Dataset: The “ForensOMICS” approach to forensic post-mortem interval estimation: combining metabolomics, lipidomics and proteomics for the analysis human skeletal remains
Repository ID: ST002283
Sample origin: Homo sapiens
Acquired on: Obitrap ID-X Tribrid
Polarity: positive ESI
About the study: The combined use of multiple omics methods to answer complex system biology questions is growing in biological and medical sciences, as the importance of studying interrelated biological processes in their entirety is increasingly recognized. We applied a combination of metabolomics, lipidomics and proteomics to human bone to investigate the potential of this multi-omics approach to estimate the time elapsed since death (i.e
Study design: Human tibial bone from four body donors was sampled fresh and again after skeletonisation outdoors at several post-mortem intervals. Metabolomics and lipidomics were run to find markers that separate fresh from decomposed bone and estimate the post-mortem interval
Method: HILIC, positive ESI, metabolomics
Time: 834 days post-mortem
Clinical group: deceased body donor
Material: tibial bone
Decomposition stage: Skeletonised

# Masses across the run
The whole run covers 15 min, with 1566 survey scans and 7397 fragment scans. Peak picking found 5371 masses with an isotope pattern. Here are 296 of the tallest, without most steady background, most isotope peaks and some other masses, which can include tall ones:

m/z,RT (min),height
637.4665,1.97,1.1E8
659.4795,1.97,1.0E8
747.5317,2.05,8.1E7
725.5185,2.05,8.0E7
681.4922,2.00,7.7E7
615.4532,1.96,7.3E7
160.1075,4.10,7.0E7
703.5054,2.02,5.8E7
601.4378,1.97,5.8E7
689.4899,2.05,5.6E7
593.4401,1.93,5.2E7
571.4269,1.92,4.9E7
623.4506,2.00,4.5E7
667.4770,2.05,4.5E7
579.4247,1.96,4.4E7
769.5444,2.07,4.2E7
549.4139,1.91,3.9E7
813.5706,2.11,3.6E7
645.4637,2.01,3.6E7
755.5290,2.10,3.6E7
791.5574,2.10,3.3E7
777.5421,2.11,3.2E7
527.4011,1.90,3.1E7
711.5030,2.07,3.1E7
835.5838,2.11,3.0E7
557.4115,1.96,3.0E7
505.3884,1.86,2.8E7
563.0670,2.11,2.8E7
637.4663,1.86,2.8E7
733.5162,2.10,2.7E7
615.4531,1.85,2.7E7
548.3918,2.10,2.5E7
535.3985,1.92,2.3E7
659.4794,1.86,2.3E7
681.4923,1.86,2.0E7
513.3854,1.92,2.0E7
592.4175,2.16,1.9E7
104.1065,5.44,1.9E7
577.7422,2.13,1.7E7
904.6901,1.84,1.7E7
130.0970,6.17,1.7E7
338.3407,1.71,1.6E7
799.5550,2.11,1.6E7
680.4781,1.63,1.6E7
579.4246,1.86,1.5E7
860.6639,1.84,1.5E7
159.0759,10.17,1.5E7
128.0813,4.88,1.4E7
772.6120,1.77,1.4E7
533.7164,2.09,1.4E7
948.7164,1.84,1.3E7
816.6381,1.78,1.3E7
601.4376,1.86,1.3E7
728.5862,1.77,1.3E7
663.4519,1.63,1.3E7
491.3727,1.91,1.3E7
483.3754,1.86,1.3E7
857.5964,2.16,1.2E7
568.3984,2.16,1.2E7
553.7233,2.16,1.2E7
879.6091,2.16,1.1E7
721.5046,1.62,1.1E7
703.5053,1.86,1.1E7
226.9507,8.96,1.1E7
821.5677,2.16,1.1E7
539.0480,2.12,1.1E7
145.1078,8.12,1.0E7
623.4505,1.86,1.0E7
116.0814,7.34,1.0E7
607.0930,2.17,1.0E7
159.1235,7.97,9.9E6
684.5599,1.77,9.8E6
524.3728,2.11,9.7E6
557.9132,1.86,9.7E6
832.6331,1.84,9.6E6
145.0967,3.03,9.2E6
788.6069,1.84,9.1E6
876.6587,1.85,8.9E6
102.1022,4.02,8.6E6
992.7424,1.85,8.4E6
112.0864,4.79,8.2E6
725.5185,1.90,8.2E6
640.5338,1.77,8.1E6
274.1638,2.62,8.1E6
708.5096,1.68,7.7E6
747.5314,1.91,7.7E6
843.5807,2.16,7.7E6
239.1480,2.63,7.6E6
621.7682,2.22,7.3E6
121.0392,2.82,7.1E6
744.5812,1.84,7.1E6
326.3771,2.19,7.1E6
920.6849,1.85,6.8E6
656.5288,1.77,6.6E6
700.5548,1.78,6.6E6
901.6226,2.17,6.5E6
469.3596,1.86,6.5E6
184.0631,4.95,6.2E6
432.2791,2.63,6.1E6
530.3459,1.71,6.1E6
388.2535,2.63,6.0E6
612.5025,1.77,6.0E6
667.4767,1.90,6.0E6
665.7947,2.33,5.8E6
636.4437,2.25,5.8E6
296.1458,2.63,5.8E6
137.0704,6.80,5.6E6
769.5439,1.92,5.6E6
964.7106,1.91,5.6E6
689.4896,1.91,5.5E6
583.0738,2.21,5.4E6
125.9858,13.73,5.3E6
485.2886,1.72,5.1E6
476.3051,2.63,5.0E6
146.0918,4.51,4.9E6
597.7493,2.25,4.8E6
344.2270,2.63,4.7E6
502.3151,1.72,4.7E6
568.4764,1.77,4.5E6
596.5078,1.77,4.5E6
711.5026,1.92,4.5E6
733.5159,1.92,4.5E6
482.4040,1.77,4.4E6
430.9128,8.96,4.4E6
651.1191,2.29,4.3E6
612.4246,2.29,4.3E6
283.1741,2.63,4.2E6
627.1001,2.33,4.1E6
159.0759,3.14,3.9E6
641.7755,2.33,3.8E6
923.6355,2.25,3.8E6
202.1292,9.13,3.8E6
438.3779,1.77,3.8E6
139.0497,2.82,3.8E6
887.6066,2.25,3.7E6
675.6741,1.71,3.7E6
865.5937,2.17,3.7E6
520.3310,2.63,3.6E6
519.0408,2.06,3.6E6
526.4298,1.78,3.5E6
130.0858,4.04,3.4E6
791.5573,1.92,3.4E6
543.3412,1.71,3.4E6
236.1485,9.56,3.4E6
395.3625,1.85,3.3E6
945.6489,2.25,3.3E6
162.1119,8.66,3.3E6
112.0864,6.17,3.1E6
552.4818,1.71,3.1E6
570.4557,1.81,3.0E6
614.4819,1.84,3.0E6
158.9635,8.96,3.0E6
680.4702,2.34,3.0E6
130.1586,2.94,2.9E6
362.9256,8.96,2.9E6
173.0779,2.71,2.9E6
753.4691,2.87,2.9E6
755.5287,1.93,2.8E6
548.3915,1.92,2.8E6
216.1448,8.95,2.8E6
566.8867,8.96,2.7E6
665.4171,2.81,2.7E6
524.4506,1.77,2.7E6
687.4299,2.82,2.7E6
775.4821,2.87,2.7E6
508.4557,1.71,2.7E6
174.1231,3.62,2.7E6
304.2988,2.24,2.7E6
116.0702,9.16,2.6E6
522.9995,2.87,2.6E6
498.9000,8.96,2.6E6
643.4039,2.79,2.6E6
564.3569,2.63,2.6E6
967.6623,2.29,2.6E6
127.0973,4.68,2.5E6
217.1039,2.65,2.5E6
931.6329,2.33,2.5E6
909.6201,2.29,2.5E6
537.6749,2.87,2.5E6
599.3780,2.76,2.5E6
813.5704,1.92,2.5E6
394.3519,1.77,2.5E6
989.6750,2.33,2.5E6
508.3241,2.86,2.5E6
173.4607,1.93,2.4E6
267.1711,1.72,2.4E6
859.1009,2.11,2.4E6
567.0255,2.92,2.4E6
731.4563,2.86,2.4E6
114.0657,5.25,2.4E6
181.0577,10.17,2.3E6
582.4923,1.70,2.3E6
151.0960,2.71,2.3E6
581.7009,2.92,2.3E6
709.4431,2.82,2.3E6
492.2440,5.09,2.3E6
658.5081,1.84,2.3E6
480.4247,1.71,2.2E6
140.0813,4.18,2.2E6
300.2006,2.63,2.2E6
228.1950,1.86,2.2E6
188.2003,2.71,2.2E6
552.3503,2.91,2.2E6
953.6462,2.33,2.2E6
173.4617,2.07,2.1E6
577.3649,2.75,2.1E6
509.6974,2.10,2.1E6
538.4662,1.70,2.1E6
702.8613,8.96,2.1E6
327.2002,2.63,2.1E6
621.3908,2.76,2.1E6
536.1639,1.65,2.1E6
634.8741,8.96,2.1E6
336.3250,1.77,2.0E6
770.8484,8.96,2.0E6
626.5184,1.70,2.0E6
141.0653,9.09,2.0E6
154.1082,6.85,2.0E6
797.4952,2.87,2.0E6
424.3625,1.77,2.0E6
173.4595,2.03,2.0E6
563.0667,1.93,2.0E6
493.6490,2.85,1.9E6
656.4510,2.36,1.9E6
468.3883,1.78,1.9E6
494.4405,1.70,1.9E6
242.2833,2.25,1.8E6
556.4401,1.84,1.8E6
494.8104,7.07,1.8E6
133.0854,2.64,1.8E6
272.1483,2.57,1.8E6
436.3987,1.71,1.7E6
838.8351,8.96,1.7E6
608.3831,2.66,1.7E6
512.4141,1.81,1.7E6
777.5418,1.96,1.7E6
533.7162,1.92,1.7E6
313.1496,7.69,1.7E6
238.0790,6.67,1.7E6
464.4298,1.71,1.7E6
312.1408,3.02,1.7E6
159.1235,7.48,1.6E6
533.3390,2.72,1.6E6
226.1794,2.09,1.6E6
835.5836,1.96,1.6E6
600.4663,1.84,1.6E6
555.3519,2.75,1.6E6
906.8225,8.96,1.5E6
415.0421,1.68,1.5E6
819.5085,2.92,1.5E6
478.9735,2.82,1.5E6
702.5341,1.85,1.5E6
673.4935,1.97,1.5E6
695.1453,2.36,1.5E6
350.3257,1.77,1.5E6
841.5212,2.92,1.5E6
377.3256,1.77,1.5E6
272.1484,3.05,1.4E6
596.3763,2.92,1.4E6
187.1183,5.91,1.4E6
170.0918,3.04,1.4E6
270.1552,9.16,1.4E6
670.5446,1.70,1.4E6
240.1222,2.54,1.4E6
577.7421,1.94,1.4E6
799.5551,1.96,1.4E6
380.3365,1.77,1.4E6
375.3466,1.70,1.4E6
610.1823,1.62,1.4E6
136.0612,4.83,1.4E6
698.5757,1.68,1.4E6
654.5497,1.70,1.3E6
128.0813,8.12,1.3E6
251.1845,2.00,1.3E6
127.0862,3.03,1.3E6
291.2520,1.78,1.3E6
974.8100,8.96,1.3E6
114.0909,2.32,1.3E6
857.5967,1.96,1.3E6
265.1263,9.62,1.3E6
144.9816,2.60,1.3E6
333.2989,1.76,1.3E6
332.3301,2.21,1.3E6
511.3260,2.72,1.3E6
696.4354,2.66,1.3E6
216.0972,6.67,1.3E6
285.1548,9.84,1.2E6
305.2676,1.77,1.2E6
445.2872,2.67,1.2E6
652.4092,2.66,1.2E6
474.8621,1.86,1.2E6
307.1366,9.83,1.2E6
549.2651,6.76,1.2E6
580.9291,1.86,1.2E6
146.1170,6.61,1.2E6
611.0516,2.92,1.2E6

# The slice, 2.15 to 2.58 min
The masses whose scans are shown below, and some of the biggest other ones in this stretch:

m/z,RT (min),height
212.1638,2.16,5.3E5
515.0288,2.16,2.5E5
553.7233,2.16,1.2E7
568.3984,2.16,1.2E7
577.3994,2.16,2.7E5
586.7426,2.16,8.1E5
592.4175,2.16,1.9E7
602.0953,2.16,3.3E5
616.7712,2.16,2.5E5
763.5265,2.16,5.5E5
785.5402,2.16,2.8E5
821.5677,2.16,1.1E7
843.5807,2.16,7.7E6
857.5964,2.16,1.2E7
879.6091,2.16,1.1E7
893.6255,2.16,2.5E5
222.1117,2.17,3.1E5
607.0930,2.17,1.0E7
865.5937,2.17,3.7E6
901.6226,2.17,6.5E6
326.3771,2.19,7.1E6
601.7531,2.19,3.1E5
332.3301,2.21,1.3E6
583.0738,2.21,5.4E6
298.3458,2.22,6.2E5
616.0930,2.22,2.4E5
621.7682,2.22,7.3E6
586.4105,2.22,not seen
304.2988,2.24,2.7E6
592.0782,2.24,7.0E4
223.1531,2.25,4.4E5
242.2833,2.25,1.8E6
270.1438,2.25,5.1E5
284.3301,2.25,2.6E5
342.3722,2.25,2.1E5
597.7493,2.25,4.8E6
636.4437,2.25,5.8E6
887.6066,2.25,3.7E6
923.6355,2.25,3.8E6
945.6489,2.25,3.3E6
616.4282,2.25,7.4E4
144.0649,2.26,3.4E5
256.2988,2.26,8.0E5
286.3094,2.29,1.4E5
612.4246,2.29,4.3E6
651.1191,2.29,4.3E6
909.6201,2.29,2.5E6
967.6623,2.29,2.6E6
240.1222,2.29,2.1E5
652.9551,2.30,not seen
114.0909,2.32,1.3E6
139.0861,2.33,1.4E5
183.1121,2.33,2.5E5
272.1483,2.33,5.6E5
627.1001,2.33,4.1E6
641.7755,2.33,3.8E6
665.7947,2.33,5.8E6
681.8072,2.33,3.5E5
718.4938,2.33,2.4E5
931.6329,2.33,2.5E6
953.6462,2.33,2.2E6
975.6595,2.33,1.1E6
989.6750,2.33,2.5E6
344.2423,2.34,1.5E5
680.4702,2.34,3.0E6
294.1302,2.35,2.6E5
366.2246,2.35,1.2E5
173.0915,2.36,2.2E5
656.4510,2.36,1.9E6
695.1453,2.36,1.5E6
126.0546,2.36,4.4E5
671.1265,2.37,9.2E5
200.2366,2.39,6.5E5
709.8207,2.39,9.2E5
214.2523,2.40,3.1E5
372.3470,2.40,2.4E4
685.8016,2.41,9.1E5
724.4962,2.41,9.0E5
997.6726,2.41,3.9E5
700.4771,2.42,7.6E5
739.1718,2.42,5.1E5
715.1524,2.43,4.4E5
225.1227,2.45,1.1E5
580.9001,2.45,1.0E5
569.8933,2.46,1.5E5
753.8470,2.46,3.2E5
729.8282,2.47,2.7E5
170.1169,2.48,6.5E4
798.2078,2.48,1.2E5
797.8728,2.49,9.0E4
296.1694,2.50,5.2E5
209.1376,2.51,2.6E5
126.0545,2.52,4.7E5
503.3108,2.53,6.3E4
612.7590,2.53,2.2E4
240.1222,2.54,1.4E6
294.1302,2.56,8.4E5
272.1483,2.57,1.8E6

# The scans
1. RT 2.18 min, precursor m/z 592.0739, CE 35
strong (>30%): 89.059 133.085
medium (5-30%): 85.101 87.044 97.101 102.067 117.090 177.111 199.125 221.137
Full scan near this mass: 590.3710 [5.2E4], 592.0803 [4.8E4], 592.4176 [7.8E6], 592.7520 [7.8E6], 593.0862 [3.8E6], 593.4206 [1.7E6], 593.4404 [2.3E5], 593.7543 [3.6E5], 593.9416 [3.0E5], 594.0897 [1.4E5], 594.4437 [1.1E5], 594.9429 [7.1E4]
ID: No formula scored well. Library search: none.

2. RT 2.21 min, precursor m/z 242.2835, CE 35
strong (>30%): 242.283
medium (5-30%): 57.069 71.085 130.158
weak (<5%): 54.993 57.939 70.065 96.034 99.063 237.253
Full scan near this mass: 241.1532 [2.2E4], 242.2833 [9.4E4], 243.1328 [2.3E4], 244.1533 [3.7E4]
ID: Ion formula C16H36N+; adduct and structure open. Estimated probability 1.00. Likely class: Organonitrogen compounds.
Assigned peaks: 242.283 = C16H36N+ (precursor); 130.158 = C8H20N+; 71.085 = C5H11+; 57.069 = C4H9+

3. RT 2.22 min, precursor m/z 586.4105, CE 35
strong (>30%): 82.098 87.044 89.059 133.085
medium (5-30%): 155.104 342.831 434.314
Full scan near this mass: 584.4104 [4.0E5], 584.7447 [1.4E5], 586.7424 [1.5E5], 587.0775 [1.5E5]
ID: No formula scored well. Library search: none.

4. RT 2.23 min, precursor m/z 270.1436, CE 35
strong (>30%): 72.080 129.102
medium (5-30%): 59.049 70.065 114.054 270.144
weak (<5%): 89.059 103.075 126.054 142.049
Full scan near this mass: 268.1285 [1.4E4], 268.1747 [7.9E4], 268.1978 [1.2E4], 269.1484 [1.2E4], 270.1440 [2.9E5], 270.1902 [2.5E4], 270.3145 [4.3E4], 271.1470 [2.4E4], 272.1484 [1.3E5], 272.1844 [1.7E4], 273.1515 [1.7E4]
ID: Likely formula C12H19N3O4 ([M+H]+, ion C12H20N3O4+). Estimated probability 0.92.
Assigned peaks: 270.144 = C12H20N3O4+ (precursor); 129.102 = C6H13N2O+; 126.054 = C6H8NO2+; 114.054 = C5H8NO2+; 103.075 = C5H11O2+; 72.080 = C4H10N+; 70.065 = C4H8N+; 59.049 = C3H7O+

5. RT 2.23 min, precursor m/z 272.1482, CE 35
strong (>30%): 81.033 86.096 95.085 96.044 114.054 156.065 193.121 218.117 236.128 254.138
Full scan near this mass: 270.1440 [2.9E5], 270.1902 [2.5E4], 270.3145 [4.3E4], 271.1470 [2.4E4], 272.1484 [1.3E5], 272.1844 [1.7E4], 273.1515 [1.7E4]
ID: Likely formula C13H21NO5 ([M+H]+, ion C13H22NO5+). Estimated probability 0.94.
Assigned peaks: 254.138 = C13H20NO4+ (loss of H2O); 236.128 = C13H18NO3+ (loss of 2 H2O); 218.117 = C13H16NO2+ (loss of 3 H2O); 193.121 = C12H17O2+ (loss of CH5NO3); 156.065 = C7H10NO3+; 114.054 = C5H8NO2+; 96.044 = C5H6NO+; 95.085 = C7H11+; 86.096 = C5H12N+; 81.033 = C5H5O+

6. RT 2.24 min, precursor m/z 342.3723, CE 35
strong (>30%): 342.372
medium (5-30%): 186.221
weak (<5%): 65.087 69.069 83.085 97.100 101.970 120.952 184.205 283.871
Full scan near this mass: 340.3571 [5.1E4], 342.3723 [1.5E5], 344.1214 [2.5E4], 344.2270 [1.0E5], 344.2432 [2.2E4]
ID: Likely formula C22H48NO ([M]+, ion C22H48NO+). A better scan would help confirm this. Estimated probability 0.80.
Assigned peaks: 342.372 = C22H48NO+ (precursor); 186.221 = C12H28N+; 184.205 = C12H26N+; 97.100 = C7H13+; 83.085 = C6H11+; 69.069 = C5H9+
Candidates for C22H48NO [M]+, with the chance of each: decyl-(2-hydroxydecyl)-dimethylazanium, CCCCCCCCCC[N+](C)(C)CC(O)CCCCCCCC: 11%; CCCCCCCCCC[N+](C)(C)CCCCCCCCCCO (in silico): 8%; other: 81%

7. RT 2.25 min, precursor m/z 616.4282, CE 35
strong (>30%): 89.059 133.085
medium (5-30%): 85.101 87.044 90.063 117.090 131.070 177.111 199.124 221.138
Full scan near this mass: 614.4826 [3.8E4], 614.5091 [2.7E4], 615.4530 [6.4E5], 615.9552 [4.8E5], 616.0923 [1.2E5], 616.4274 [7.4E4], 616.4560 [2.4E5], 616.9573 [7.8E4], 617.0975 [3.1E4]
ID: Tentative formulas, best first: C31H64NNaO7P+, score 0.16. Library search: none. The spectrum may be mixed.

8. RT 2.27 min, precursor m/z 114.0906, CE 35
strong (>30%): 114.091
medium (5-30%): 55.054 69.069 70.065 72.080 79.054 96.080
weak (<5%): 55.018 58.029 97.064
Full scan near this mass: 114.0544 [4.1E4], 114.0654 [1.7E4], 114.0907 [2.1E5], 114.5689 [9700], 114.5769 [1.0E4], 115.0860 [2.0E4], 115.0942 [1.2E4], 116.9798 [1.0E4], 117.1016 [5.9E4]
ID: Ion formula C6H12NO+; adduct and structure open. Estimated probability 1.00.
Assigned peaks: 114.091 = C6H12NO+ (precursor); 97.064 = C6H9O+ (loss of NH3); 96.080 = C6H10N+ (loss of H2O); 79.054 = C6H7+ (loss of H2O + NH3); 72.080 = C4H10N+ (loss of C2H2O); 70.065 = C4H8N+ (loss of C2H4O); 69.069 = C5H9+ (loss of CH3NO); 58.029 = C2H4NO+ (loss of C4H8); 55.054 = C4H7+ (loss of C2H5NO); 55.018 = C3H3O+ (loss of C3H9N)

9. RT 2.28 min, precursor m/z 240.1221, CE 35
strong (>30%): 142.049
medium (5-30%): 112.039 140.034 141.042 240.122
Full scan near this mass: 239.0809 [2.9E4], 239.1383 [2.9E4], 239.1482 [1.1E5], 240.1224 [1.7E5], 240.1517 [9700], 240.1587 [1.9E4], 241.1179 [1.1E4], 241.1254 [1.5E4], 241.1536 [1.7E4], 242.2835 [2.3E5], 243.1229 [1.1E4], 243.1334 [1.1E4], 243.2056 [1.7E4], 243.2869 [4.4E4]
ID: Putatively Dihydroisoflavipucine (C12H17NO4, [M+H]+): Cc1cc2c(c(=O)[nH]1)OC(C(O)CC(C)C)O2. Class: Organoheterocyclic compounds > Pyridines and derivatives.
Assigned peaks: 240.122 = C12H18NO4+ (precursor); 142.049 = C6H8NO3+ (loss of C6H10O); 140.034 = C6H6NO3+; 112.039 = C5H6NO2+

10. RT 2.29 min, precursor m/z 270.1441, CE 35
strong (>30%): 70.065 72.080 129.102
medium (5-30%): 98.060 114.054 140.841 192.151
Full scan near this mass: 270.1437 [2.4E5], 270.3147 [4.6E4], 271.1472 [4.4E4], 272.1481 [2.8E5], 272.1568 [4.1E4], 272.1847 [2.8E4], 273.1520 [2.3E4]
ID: Likely formula C12H19N3O4 ([M+H]+, ion C12H20N3O4+). Estimated probability 0.94.
Assigned peaks: 129.102 = C6H13N2O+; 114.054 = C5H8NO2+; 98.060 = C5H8NO+; 72.080 = C4H10N+; 70.065 = C4H8N+

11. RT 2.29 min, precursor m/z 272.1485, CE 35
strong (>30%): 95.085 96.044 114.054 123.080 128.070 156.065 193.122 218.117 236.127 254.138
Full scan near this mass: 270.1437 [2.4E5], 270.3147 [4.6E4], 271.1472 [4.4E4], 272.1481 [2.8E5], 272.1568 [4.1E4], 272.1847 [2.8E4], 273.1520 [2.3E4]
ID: Likely formula C13H21NO5 ([M+H]+, ion C13H22NO5+). Estimated probability 0.95.
Assigned peaks: 254.138 = C13H20NO4+ (loss of H2O); 236.127 = C13H18NO3+ (loss of 2 H2O); 218.117 = C13H16NO2+ (loss of 3 H2O); 193.122 = C12H17O2+ (loss of CH5NO3); 156.065 = C7H10NO3+; 128.070 = C6H10NO2+; 123.080 = C8H11O+; 114.054 = C5H8NO2+; 96.044 = C5H6NO+; 95.085 = C7H11+

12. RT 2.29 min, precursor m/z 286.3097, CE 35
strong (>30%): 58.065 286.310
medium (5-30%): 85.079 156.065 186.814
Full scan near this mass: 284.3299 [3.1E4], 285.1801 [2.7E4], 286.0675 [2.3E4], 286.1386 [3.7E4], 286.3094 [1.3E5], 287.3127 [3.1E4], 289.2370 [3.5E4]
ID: Ion formula probably C18H40NO+.

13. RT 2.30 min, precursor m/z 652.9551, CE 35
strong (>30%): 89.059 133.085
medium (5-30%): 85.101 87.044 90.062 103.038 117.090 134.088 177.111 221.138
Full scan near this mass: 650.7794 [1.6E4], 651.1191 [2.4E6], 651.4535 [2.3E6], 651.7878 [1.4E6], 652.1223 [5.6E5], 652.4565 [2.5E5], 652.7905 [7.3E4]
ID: No formula scored well. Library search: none.

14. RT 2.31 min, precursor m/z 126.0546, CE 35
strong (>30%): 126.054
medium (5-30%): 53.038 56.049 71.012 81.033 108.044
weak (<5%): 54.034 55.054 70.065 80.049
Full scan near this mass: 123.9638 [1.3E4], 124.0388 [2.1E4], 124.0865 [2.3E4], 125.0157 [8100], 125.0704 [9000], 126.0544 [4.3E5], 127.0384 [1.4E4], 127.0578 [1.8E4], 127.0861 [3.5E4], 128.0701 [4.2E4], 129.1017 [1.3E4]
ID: Ion formula C6H8NO2+; adduct and structure open. Estimated probability 1.00.
Assigned peaks: 126.054 = C6H8NO2+ (precursor); 108.044 = C6H6NO+ (loss of H2O); 81.033 = C5H5O+ (loss of CH3NO); 80.049 = C5H6N+ (loss of CH2O2); 71.012 = C3H3O2+ (loss of C3H5N); 70.065 = C4H8N+ (loss of C2O2); 56.049 = C3H6N+ (loss of C3H2O2); 55.054 = C4H7+ (loss of C2HNO2); 54.034 = C3H4N+ (loss of C3H4O2); 53.038 = C4H5+ (loss of C2H3NO2)

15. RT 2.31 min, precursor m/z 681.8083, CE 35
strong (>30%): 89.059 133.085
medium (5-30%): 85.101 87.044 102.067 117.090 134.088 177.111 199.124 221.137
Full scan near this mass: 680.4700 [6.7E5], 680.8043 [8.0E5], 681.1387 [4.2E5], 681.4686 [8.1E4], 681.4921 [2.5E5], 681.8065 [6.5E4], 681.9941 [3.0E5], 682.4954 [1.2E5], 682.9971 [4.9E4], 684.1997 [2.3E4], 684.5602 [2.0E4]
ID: No formula scored well. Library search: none. The spectrum may be mixed.

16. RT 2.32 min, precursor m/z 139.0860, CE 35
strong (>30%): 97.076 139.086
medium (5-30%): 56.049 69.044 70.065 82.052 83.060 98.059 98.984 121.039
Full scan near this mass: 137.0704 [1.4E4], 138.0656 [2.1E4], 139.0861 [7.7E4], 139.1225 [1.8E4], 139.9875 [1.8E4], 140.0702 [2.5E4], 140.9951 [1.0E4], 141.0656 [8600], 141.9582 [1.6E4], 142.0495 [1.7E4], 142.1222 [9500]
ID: Likely formula C7H10N2O ([M+H]+, ion C7H11N2O+). Estimated probability 0.72.
Assigned peaks: 139.086 = C7H11N2O+ (precursor); 98.059 = C5H8NO+ (loss of C2H3N); 97.076 = C5H9N2+ (loss of C2H2O); 83.060 = C4H7N2+ (loss of C3H4O); 70.065 = C4H8N+ (loss of C3H3NO); 69.044 = C3H5N2+ (loss of C4H6O); 56.049 = C3H6N+ (loss of C4H5NO)

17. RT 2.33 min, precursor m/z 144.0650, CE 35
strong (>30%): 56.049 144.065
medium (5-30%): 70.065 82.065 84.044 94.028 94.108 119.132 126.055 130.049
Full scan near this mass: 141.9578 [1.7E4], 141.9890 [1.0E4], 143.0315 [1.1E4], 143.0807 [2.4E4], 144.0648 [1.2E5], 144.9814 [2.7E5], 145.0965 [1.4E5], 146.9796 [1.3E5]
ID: Ion formula C6H10NO3+; adduct and structure open. Estimated probability 1.00.
Assigned peaks: 144.065 = C6H10NO3+ (precursor); 130.049 = C5H8NO3+ (loss of CH2); 126.055 = C6H8NO2+ (loss of H2O); 94.028 = C5H4NO+; 84.044 = C4H6NO+ (loss of C2H4O2); 82.065 = C5H8N+ (loss of CH2O3); 70.065 = C4H8N+ (loss of C2H2O3); 56.049 = C3H6N+ (loss of C3H4O3)

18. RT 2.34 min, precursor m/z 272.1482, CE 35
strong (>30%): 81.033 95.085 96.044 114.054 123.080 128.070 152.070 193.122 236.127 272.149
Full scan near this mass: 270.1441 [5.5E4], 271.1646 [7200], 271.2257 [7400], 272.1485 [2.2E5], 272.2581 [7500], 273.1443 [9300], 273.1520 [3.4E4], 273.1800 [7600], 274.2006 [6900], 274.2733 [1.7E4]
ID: Likely formula C13H21NO5 ([M+H]+, ion C13H22NO5+). Estimated probability 0.79.
Assigned peaks: 272.149 = C13H22NO5+ (precursor); 236.127 = C13H18NO3+ (loss of 2 H2O); 193.122 = C12H17O2+ (loss of CH5NO3); 152.070 = C8H10NO2+; 128.070 = C6H10NO2+; 123.080 = C8H11O+; 114.054 = C5H8NO2+; 96.044 = C5H6NO+; 95.085 = C7H11+; 81.033 = C5H5O+

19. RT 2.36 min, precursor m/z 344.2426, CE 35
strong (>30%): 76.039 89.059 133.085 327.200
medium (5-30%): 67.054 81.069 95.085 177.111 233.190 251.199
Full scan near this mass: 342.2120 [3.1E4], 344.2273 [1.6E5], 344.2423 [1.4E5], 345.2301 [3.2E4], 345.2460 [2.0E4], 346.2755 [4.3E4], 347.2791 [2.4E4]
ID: Likely formula C18H33NO5 ([M+H]+, ion C18H34NO5+). Estimated probability 0.84. The spectrum may be mixed.
Assigned peaks: 251.199 = C16H27O2+ (loss of C2H7NO3); 233.190 = C16H25O+; 95.085 = C7H11+; 81.069 = C6H9+; 76.039 = C2H6NO2+; 67.054 = C5H7+
Candidates for C18H33NO5 [M+H]+, with the chance of each: O=C(O)CNC(=O)CCCCCCCCC(=O)CCCCCCO (in silico): 18%; other: 82%

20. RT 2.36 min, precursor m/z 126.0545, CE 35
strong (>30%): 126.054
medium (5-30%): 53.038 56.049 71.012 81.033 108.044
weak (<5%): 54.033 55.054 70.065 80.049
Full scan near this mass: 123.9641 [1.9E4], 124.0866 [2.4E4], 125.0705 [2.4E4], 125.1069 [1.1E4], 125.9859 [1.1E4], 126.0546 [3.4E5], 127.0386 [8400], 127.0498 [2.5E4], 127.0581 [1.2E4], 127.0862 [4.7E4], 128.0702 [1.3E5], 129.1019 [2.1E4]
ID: Likely formula C6H7NO2 ([M+H]+, ion C6H8NO2+). Estimated probability 0.99.
Assigned peaks: 126.054 = C6H8NO2+ (precursor); 108.044 = C6H6NO+ (loss of H2O); 81.033 = C5H5O+ (loss of CH3NO); 80.049 = C5H6N+ (loss of CH2O2); 71.012 = C3H3O2+ (loss of C3H5N); 70.065 = C4H8N+ (loss of C2O2); 56.049 = C3H6N+ (loss of C3H2O2); 55.054 = C4H7+ (loss of C2HNO2); 54.033 = C3H4N+ (loss of C3H4O2); 53.038 = C4H5+ (loss of C2H3NO2)
Candidates for C6H7NO2 [M+H]+, with the chance of each: 2-methyl-4H-1,4-oxazepin-5-one, CC1=CNC(=O)C=CO1: 6%; Cc1occc(=O)c1N (in silico): 4%; Cc1c(N)occc1=O (in silico): 3%; other: 87%

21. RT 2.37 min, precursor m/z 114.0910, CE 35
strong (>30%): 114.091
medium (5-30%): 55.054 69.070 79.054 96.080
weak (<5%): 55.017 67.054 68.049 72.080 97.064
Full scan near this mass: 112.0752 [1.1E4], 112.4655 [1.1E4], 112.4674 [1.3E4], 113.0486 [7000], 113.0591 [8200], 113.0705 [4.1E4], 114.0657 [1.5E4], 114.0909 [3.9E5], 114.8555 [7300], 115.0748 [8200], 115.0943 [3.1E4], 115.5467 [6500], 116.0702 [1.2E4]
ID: Ion formula C6H12NO+; adduct and structure open. Estimated probability 1.00.
Assigned peaks: 114.091 = C6H12NO+ (precursor); 97.064 = C6H9O+ (loss of NH3); 96.080 = C6H10N+ (loss of H2O); 79.054 = C6H7+ (loss of H2O + NH3); 72.080 = C4H10N+ (loss of C2H2O); 69.070 = C5H9+ (loss of CH3NO); 68.049 = C4H6N+ (loss of C2H6O); 67.054 = C5H7+ (loss of CH5NO); 55.054 = C4H7+ (loss of C2H5NO); 55.017 = C3H3O+ (loss of C3H9N)

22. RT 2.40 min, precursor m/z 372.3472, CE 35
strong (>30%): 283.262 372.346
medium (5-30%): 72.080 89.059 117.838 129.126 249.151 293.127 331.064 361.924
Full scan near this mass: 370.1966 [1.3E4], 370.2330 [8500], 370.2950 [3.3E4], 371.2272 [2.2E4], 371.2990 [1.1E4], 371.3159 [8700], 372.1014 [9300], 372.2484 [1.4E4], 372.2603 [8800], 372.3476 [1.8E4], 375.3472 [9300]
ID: [M]+ of C22H46NO3; a weak lead is 2-hexadecanoyloxyethyl-(2-hydroxyethyl)-dimethylazanium, CCCCCCCCCCCCCCCC(=O)OCC[N+](C)(C)CCO or something close to it. A better scan would help confirm this. Estimated probability 0.64. The spectrum may be mixed.
Assigned peaks: 372.346 = C22H46NO3+ (precursor); 283.262 = C18H35O2+ (loss of C4H11NO); 129.126 = C8H17O+; 72.080 = C4H10N+

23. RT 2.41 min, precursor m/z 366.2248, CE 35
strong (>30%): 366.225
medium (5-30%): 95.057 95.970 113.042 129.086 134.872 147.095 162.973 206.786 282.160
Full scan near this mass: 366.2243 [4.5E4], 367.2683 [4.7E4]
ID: Comes out with scan 19, and together they fit one molecule, C18H33NO5, as [M+H]+ there and [M+Na]+ here. The ion is then C18H33NNaO5+.

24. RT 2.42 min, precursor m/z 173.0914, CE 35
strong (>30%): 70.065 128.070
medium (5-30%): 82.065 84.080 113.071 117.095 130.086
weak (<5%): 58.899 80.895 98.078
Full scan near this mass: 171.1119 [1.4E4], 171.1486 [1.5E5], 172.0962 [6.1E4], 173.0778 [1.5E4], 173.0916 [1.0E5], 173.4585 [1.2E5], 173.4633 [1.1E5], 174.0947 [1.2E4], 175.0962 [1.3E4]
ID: Likely formula C7H12N2O3 ([M+H]+, ion C7H13N2O3+). Estimated probability 0.94. Likely class: Carboxylic acids and derivatives.
Assigned peaks: 130.086 = C6H12NO2+ (loss of HNCO); 128.070 = C6H10NO2+ (loss of CH3NO); 113.071 = C5H9N2O+ (loss of C2H4O2); 84.080 = C5H10N+ (loss of C2H3NO3); 82.065 = C5H8N+ (loss of C2H5NO3); 70.065 = C4H8N+
Candidates for C7H12N2O3 [M+H]+, with the chance of each: methyl (2S)-1-carbamoylpyrrolidine-2-carboxylate, COC(=O)C1CCCN1C(N)=O: 37%; other: 63%

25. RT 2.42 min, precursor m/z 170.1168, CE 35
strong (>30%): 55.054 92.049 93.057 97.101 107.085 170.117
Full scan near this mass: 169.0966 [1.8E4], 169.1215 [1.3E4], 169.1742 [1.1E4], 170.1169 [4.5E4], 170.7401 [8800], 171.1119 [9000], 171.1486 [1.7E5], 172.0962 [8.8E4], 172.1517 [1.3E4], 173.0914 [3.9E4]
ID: Likely formula C9H15NO2 ([M+H]+, ion C9H16NO2+). Estimated probability 0.91.
Assigned peaks: 170.117 = C9H16NO2+ (precursor); 107.085 = C8H11+ (loss of CH5NO2); 97.101 = C7H13+ (loss of C2H3NO2); 93.057 = C6H7N+•; 92.049 = C6H6N+; 55.054 = C4H7+
Candidates for C9H15NO2 [M+H]+, with the chance of each: Diacetone acrylamide, C=CC(=O)NC(C)(C)CC(C)=O: 46%; other: 54%

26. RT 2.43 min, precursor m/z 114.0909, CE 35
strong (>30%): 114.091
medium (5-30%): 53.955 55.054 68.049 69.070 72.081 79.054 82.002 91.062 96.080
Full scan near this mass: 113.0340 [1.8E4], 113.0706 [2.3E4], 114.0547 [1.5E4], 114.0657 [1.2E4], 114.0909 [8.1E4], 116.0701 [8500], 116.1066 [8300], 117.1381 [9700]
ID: Ion formula C6H12NO+; adduct and structure open. Estimated probability 1.00.
Assigned peaks: 114.091 = C6H12NO+ (precursor); 96.080 = C6H10N+ (loss of H2O); 79.054 = C6H7+ (loss of H2O + NH3); 72.081 = C4H10N+ (loss of C2H2O); 69.070 = C5H9+ (loss of CH3NO); 68.049 = C4H6N+ (loss of C2H6O); 55.054 = C4H7+ (loss of C2H5NO)

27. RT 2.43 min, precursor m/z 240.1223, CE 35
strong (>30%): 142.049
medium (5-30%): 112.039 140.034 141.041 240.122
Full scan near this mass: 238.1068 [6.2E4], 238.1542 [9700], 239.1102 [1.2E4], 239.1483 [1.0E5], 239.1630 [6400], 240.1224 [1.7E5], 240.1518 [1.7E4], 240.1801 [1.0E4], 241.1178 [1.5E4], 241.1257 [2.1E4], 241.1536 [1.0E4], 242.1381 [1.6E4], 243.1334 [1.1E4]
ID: Ion formula C12H18NO4+; adduct and structure open. Estimated probability 1.00. Likely class: Pyridines and derivatives.
Assigned peaks: 240.122 = C12H18NO4+ (precursor); 142.049 = C6H8NO3+ (loss of C6H10O); 140.034 = C6H6NO3+; 112.039 = C5H6NO2+

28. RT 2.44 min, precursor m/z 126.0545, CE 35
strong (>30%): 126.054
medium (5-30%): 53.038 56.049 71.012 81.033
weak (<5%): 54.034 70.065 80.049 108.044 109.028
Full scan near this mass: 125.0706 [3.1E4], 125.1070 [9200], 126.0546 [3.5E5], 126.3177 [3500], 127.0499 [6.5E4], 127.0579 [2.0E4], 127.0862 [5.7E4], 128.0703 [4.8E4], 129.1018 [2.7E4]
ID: Likely formula C6H7NO2 ([M+H]+, ion C6H8NO2+). Estimated probability 0.99.
Assigned peaks: 126.054 = C6H8NO2+ (precursor); 109.028 = C6H5O2+ (loss of NH3); 108.044 = C6H6NO+ (loss of H2O); 81.033 = C5H5O+ (loss of CH3NO); 80.049 = C5H6N+ (loss of CH2O2); 71.012 = C3H3O2+ (loss of C3H5N); 70.065 = C4H8N+ (loss of C2O2); 56.049 = C3H6N+ (loss of C3H2O2); 54.034 = C3H4N+ (loss of C3H4O2); 53.038 = C4H5+ (loss of C2H3NO2)
Candidates for C6H7NO2 [M+H]+, with the chance of each: 2-methyl-4H-1,4-oxazepin-5-one, CC1=CNC(=O)C=CO1: 6%; Cc1occc(=O)c1N (in silico): 4%; Cc1c(N)occc1=O (in silico): 3%; other: 87%

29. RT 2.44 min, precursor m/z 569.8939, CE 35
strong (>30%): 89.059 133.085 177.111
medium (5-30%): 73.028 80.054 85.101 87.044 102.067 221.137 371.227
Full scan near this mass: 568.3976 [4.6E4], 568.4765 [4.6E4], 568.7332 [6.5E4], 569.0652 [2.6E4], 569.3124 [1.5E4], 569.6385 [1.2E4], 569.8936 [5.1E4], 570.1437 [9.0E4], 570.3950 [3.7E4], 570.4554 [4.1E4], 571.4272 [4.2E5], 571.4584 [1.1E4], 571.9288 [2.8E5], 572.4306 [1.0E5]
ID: No formula scored well. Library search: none. The spectrum may be mixed.

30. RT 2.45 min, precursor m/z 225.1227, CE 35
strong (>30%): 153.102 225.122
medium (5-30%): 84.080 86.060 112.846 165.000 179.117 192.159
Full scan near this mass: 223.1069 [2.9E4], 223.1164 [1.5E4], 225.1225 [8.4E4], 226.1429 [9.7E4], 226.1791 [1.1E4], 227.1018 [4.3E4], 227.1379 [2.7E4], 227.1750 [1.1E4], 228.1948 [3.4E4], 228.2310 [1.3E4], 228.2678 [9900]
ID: Likely formula C11H16N2O3 ([M+H]+, ion C11H17N2O3+). Estimated probability 0.71.
Assigned peaks: 225.122 = C11H17N2O3+ (precursor); 179.117 = C10H15N2O+ (loss of CH2O2); 153.102 = C8H13N2O+ (loss of C3H4O2); 86.060 = C4H8NO+; 84.080 = C5H10N+

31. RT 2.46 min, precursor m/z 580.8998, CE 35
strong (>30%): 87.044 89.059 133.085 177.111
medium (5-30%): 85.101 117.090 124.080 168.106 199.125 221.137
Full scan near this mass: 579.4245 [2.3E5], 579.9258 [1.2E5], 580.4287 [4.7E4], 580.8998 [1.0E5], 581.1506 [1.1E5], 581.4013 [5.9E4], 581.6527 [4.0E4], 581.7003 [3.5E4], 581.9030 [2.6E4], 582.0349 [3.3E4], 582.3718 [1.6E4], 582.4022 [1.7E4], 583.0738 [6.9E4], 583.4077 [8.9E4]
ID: No formula scored well. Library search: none. The spectrum may be mixed.

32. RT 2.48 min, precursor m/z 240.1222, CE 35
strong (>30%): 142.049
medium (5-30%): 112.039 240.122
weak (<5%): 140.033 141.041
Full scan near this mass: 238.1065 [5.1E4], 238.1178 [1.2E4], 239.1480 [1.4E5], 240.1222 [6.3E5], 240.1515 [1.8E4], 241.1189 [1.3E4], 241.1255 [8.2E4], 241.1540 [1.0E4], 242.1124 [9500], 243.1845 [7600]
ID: Dihydroisoflavipucine, C12H17NO4, [M+H]+, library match (level 2). SMILES Cc1cc2c(c(=O)[nH]1)OC(C(O)CC(C)C)O2. Compound class: Organoheterocyclic compounds > Pyridines and derivatives.
Assigned peaks: 240.122 = C12H18NO4+ (precursor); 142.049 = C6H8NO3+ (loss of C6H10O); 140.033 = C6H6NO3+; 112.039 = C5H6NO2+

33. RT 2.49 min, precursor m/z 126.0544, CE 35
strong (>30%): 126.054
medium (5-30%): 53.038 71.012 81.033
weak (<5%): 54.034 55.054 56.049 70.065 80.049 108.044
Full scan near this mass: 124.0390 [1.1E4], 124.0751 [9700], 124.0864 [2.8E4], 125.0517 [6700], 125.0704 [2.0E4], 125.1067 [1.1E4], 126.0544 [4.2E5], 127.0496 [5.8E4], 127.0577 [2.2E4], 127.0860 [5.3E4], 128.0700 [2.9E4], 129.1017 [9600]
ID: Ion formula C6H8NO2+; adduct and structure open. Estimated probability 1.00.
Assigned peaks: 126.054 = C6H8NO2+ (precursor); 108.044 = C6H6NO+ (loss of H2O); 81.033 = C5H5O+ (loss of CH3NO); 80.049 = C5H6N+ (loss of CH2O2); 71.012 = C3H3O2+ (loss of C3H5N); 70.065 = C4H8N+ (loss of C2O2); 56.049 = C3H6N+ (loss of C3H2O2); 55.054 = C4H7+ (loss of C2HNO2); 54.034 = C3H4N+ (loss of C3H4O2); 53.038 = C4H5+ (loss of C2H3NO2)

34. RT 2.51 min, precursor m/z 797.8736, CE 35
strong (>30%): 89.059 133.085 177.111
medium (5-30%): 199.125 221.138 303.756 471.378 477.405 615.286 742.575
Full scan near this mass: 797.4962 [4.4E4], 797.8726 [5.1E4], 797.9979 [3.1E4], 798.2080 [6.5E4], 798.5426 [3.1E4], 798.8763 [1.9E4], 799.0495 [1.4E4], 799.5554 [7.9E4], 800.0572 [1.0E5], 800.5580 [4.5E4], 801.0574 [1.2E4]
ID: No formula scored well. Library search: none. The spectrum may be mixed.

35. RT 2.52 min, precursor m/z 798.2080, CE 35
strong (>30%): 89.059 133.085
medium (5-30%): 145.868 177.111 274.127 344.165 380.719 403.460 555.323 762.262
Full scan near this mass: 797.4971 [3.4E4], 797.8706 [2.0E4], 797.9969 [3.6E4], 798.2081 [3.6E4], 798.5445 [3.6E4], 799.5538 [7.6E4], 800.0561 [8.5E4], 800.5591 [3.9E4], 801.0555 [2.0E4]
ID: No formula scored well. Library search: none. The spectrum may be mixed.

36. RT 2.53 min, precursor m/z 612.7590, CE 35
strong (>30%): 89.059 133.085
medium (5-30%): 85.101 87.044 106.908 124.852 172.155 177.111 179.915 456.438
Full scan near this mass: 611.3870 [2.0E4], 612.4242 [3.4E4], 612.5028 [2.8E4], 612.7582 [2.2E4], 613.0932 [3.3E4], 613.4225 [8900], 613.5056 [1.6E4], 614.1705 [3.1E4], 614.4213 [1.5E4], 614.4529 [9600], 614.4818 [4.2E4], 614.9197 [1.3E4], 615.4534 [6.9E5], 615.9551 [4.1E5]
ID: No formula scored well. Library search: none. The spectrum may be mixed.

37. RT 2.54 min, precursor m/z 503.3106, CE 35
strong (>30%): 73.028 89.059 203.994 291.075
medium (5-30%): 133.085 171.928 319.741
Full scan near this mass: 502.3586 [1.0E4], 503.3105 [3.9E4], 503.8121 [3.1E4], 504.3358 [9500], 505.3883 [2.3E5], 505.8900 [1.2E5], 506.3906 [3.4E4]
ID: No formula scored well. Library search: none.

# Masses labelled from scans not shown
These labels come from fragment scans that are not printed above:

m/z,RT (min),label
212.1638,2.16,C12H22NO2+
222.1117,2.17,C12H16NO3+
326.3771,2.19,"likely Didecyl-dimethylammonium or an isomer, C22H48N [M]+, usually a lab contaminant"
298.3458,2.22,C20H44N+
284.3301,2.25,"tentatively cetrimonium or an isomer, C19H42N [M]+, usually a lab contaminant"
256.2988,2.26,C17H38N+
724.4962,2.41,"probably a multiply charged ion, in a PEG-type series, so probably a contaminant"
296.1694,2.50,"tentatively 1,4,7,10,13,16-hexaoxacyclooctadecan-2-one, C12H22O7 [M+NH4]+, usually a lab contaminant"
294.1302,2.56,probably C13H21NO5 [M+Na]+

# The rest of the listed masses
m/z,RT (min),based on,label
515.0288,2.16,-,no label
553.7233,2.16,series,"likely an ethoxylated polymer, one of a series with steps of C2H4O"
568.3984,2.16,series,"likely an ethoxylated polymer, one of a series with steps of C2H4O"
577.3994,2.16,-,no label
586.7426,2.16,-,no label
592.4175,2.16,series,"likely an ethoxylated polymer, one of a series with steps of C2H4O"
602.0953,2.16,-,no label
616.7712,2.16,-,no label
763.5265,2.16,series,"likely an ethoxylated polymer, one of a series with steps of C2H4O"
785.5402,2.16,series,"likely an ethoxylated polymer, one of a series with steps of C2H4O"
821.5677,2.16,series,"likely an ethoxylated polymer, one of a series with steps of C2H4O"
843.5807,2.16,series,"likely an ethoxylated polymer, one of a series with steps of C2H4O"
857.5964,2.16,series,"likely an ethoxylated polymer, one of a series with steps of C2H4O"
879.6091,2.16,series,"likely an ethoxylated polymer, one of a series with steps of C2H4O"
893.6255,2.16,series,"likely an ethoxylated polymer, one of a series with steps of C2H4O"
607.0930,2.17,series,"likely an ethoxylated polymer, one of a series with steps of C2H4O"
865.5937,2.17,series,"likely an ethoxylated polymer, one of a series with steps of C2H4O"
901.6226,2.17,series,"likely an ethoxylated polymer, one of a series with steps of C2H4O"
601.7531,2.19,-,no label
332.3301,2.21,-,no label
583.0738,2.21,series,"likely an ethoxylated polymer, one of a series with steps of C2H4O"
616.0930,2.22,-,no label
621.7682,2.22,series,"likely an ethoxylated polymer, one of a series with steps of C2H4O"
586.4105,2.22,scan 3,no label
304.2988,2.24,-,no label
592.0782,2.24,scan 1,no label
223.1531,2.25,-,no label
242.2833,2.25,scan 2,C16H36N+
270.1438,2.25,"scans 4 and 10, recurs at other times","probably C12H19N3O4 [M+H]+ (perhaps background, or a peak's tail)"
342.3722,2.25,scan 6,probably C22H48NO [M]+
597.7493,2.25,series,"likely an ethoxylated polymer, one of a series with steps of C2H4O"
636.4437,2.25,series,"likely an ethoxylated polymer, one of a series with steps of C2H4O"
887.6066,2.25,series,"likely an ethoxylated polymer, one of a series with steps of C2H4O"
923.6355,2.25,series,"likely an ethoxylated polymer, one of a series with steps of C2H4O"
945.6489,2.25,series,"likely an ethoxylated polymer, one of a series with steps of C2H4O"
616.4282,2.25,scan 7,no label
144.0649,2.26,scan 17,C6H10NO3+
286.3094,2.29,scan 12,tentatively C18H40NO+
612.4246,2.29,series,"likely an ethoxylated polymer, one of a series with steps of C2H4O"
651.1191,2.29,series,"likely an ethoxylated polymer, one of a series with steps of C2H4O"
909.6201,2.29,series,"likely an ethoxylated polymer, one of a series with steps of C2H4O"
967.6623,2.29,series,"likely an ethoxylated polymer, one of a series with steps of C2H4O"
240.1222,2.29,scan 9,"putatively Dihydroisoflavipucine, C12H17NO4 [M+H]+"
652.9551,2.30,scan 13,no label
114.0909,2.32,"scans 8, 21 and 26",C6H12NO+
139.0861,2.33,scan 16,probably C7H10N2O [M+H]+
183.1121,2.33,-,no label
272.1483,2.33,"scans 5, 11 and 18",probably C13H21NO5 [M+H]+
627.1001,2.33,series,"likely an ethoxylated polymer, one of a series with steps of C2H4O"
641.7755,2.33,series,"likely an ethoxylated polymer, one of a series with steps of C2H4O"
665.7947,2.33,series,"likely an ethoxylated polymer, one of a series with steps of C2H4O"
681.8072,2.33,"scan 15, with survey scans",probably an isotope peak of 680.4702
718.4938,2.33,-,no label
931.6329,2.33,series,"likely an ethoxylated polymer, one of a series with steps of C2H4O"
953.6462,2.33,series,"likely an ethoxylated polymer, one of a series with steps of C2H4O"
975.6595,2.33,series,"likely an ethoxylated polymer, one of a series with steps of C2H4O"
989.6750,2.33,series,"likely an ethoxylated polymer, one of a series with steps of C2H4O"
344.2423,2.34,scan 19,probably C18H33NO5 [M+H]+ (the spectrum may be mixed)
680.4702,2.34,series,"likely an ethoxylated polymer, one of a series with steps of C2H4O"
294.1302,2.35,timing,probably [M+Na]+ of the molecule that gives 272.1483 (C13H21NO5)
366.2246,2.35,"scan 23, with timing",probably [M+Na]+ of the molecule that gives 344.2423 (C18H33NO5)
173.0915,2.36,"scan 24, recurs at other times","probably C7H12N2O3 [M+H]+ (perhaps background, or a peak's tail)"
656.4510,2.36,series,"likely an ethoxylated polymer, one of a series with steps of C2H4O"
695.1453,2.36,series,"likely an ethoxylated polymer, one of a series with steps of C2H4O"
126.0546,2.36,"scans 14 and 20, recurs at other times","probably C6H7NO2 [M+H]+ (perhaps background, or a peak's tail)"
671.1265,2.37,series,"likely an ethoxylated polymer, one of a series with steps of C2H4O"
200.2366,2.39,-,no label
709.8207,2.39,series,"likely an ethoxylated polymer, one of a series with steps of C2H4O"
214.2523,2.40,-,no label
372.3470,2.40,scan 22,"tentatively 2-hexadecanoyloxyethyl-(2-hydroxyethyl)-dimethylazanium or an isomer, C22H46NO3 [M]+ (the spectrum may be mixed)"
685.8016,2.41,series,"likely an ethoxylated polymer, one of a series with steps of C2H4O"
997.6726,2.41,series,"likely an ethoxylated polymer, one of a series with steps of C2H4O"
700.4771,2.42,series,"likely an ethoxylated polymer, one of a series with steps of C2H4O"
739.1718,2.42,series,"likely an ethoxylated polymer, one of a series with steps of C2H4O"
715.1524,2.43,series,"likely an ethoxylated polymer, one of a series with steps of C2H4O"
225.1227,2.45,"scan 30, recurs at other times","probably C11H16N2O3 [M+H]+ (perhaps background, or a peak's tail)"
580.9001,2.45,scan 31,no label
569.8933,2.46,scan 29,no label
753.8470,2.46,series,"likely an ethoxylated polymer, one of a series with steps of C2H4O"
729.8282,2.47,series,"likely an ethoxylated polymer, one of a series with steps of C2H4O"
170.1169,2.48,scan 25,probably C9H15NO2 [M+H]+
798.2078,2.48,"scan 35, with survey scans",probably an isotope peak of 797.8728
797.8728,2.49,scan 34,no label
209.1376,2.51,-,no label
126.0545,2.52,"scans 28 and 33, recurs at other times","probably C6H7NO2 [M+H]+ (perhaps background, or a peak's tail)"
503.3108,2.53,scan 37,no label
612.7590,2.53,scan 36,no label
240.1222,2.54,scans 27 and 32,"putatively Dihydroisoflavipucine, C12H17NO4 [M+H]+"
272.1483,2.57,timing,probably [M+H]+ of the molecule that gives 294.1302 (C13H21NO5)

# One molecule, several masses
- At 2.33 min, 2 masses probably come from one molecule, C13H21NO5: 272.1483 [M+H]+ and 294.1302 [M+Na]+.
- At 2.34 min, 2 masses probably come from one molecule, C18H33NO5: 344.2423 [M+H]+ and 366.2246 [M+Na]+.
- At 2.56 min, 2 masses probably come from one molecule, C13H21NO5: 294.1302 [M+Na]+ and 272.1483 [M+H]+.